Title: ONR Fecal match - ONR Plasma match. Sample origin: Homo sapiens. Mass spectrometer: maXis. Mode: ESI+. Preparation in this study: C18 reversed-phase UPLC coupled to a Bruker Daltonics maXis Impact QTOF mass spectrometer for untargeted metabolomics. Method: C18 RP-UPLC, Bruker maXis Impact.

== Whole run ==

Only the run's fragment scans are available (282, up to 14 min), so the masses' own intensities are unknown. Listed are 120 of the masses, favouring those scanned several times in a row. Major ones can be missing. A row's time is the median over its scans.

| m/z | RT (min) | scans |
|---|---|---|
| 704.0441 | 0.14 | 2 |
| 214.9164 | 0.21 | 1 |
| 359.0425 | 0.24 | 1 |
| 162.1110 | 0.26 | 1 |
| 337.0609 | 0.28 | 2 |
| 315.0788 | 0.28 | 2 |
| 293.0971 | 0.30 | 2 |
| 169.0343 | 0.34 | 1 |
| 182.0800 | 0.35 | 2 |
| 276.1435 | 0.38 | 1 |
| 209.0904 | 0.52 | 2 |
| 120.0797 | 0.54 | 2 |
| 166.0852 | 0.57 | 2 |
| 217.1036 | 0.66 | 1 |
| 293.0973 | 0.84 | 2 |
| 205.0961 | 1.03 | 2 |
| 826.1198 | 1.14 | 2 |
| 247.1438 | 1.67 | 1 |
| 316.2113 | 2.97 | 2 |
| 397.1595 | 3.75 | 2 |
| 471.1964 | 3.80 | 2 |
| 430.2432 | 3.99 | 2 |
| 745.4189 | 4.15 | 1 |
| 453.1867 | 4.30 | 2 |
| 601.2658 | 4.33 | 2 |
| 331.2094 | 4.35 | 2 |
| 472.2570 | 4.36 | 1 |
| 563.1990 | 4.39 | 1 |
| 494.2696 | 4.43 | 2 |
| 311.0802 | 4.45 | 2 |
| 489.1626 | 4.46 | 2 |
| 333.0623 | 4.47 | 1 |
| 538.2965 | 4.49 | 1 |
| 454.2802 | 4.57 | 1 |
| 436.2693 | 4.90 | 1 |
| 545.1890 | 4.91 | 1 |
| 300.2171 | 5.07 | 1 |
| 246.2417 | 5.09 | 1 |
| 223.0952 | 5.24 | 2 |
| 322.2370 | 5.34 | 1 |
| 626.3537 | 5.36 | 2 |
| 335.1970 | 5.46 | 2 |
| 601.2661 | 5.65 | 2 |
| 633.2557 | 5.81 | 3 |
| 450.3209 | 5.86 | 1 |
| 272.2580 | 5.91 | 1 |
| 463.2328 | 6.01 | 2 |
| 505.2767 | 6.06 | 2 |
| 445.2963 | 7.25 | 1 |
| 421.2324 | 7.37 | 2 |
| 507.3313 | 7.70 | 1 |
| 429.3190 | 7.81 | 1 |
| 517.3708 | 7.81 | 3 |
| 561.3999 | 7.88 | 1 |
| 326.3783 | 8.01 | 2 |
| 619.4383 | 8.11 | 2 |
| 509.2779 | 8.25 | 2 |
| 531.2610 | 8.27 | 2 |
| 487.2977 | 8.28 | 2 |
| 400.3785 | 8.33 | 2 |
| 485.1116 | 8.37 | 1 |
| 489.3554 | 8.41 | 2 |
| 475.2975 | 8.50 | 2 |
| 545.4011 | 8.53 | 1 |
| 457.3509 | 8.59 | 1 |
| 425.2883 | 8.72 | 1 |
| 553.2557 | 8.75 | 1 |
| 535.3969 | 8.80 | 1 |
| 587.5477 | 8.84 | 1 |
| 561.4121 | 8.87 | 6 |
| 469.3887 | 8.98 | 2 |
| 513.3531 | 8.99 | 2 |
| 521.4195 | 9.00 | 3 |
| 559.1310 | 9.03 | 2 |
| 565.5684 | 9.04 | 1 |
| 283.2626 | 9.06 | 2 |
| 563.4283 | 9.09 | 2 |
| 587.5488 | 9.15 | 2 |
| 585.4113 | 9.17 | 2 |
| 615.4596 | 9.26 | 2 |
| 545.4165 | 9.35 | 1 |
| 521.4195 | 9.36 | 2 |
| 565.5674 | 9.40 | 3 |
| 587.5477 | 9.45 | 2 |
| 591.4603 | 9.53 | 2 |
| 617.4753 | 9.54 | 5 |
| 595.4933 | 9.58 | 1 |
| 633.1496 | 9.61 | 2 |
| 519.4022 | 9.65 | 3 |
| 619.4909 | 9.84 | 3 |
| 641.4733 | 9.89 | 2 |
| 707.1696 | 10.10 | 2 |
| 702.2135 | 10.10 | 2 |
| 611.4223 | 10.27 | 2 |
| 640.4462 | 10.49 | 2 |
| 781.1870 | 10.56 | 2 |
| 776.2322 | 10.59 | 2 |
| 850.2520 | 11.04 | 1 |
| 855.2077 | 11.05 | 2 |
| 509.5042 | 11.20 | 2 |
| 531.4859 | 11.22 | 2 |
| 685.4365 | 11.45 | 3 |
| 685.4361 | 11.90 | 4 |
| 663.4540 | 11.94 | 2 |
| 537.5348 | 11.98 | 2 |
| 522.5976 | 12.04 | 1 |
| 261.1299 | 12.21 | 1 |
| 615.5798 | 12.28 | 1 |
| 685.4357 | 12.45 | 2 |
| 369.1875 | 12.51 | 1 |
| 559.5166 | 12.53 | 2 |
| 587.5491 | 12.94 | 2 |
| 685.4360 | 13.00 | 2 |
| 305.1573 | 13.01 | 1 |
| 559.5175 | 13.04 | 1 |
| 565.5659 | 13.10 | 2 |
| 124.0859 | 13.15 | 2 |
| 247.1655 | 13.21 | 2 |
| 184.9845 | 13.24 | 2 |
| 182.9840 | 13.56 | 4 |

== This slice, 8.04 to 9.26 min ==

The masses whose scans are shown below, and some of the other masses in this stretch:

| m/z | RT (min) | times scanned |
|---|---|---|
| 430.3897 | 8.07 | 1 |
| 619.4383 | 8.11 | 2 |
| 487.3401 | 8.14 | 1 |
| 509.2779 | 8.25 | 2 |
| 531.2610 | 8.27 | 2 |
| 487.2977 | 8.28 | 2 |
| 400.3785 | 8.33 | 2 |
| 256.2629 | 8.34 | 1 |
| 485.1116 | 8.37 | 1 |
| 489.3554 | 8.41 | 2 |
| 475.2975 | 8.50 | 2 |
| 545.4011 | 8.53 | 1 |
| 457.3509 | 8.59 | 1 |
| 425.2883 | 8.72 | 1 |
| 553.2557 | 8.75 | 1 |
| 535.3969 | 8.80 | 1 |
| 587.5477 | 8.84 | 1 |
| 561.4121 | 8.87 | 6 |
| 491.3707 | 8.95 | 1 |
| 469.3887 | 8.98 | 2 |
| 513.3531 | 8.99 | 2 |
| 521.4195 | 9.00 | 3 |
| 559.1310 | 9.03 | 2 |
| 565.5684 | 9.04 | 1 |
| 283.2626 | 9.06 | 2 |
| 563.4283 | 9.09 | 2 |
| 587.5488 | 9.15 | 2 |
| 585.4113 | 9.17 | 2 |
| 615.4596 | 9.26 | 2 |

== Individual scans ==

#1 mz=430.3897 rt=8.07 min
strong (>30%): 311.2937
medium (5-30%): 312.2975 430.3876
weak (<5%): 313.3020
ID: [M]+ of C25H52NO4; a weak lead is bis(2-hydroxyethyl)-methyl-(2-octadecanoyloxyethyl)azanium, CCCCCCCCCCCCCCCCCC(=O)OCC[N+](C)(CCO)CCO or something close to it.
Peak formulas, by exact mass: 311.2937 C20H39O2+; 430.3876 C25H52NO4+ (precursor)

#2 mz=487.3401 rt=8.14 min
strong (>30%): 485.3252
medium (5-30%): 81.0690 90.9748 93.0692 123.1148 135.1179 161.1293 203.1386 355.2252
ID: Tentative composition C30H47O5+.

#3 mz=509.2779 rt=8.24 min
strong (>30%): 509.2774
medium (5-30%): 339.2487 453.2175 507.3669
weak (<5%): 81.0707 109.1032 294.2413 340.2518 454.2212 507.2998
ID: Tentative composition C29H43NaO4P+. This ion alone may not settle the call.

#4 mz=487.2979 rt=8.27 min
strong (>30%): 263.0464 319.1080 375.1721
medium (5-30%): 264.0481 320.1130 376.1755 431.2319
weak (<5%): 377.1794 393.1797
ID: Tentative composition C29H44O4P+.

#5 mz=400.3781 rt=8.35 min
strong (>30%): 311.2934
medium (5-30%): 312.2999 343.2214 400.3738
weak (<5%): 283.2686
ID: Tentative composition C24H50NO3+.
Peak formulas, by exact mass: 311.2934 C20H39O2+ (loss of C4H11NO); 400.3738 C24H50NO3+ (precursor)
Structure candidates for C24H50NO3 [M]+, most likely first: 0.45 2-hydroxyethyl-dimethyl-(2-octadecanoyloxyethyl)azanium, CCCCCCCCCCCCCCCCCC(=O)OCC[N+](C)(C)CCO; 0.55 not listed

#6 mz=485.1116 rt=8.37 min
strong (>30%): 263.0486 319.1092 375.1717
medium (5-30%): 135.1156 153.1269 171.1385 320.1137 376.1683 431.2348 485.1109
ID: By mass alone: 153.1269 C10H17O+, 135.1156 C10H15+.

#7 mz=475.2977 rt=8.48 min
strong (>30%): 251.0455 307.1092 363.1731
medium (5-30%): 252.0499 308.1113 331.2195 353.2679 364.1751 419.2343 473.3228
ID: Tentative composition C28H44O4P+. A better scan would help confirm this.

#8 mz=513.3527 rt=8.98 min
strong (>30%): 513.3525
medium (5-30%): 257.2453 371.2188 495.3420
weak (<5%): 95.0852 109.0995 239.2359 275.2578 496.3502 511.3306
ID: By mass alone: 95.0852 C7H11+.

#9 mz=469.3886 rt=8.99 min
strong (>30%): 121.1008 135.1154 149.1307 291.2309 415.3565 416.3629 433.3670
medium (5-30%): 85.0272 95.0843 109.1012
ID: Tentative composition C28H53O5+. A better scan would help confirm this.
Peak formulas, by exact mass: 85.0272 C4H5O2+; 95.0843 C7H11+; 109.1012 C8H13+; 121.1008 C9H13+; 135.1154 C10H15+; 149.1307 C11H17+; 433.3670 C28H49O3+ (loss of 2 H2O)

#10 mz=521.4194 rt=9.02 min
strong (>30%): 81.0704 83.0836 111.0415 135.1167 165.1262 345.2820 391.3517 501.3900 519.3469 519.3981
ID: Tentative composition C32H57O5+.

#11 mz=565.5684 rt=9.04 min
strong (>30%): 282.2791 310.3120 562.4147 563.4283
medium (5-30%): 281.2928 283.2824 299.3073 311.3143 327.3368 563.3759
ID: Ion formula C36H73N2O2+; adduct and structure open. A better scan would help confirm this.

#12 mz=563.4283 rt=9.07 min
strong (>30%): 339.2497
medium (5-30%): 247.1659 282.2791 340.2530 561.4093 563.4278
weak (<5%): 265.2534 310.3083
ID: Tentative composition C32H60NaO6+.

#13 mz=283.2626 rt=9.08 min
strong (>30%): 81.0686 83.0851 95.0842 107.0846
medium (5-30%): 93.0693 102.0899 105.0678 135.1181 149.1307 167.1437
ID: A weak lead: FA 18:1, C18H34O2, [M+H]+.
Peak formulas, by exact mass: 81.0686 C6H9+; 83.0851 C6H11+; 93.0693 C7H9+; 95.0842 C7H11+; 105.0678 C8H9+; 107.0846 C8H11+; 149.1307 C11H17+

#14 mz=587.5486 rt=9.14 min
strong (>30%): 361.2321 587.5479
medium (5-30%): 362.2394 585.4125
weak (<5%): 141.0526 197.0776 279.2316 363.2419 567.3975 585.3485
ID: Ion formula C36H72N2NaO2+; adduct and structure open. This ion alone may not settle the call.

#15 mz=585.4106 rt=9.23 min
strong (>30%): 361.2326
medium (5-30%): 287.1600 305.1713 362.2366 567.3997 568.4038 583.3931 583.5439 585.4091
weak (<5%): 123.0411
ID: No annotation.

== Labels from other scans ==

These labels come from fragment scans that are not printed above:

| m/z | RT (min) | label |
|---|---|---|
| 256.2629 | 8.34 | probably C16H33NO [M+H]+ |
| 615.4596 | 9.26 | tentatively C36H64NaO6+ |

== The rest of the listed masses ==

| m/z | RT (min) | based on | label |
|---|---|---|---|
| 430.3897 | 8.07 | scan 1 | tentatively bis(2-hydroxyethyl)-methyl-(2-octadecanoyloxyethyl)azanium or an isomer, C25H52NO4 [M]+, usually a lab contaminant |
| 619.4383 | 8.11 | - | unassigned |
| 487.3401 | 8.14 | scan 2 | tentatively C30H47O5+ |
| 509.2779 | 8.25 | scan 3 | tentatively C29H43NaO4P+ |
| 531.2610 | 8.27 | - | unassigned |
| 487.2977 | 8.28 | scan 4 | tentatively C29H44O4P+ |
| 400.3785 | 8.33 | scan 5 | tentatively C24H50NO3+ |
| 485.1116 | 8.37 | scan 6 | unassigned |
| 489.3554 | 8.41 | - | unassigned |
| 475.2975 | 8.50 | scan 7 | tentatively C28H44O4P+ |
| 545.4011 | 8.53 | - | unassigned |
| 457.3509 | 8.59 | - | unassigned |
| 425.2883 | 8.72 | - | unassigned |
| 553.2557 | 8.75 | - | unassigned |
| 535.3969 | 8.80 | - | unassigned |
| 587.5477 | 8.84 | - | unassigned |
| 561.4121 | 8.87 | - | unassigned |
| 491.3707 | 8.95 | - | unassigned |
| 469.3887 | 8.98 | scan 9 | tentatively C28H53O5+ |
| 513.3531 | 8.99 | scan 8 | unassigned |
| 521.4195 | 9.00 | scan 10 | tentatively C32H57O5+ |
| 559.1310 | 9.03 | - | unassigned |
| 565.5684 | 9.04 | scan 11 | probably C36H73N2O2+ |
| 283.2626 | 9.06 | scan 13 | tentatively FA 18:1, C18H34O2 [M+H]+ |
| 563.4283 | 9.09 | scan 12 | tentatively C32H60NaO6+ |
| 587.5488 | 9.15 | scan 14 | probably C36H72N2NaO2+ |
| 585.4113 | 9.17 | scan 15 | unassigned |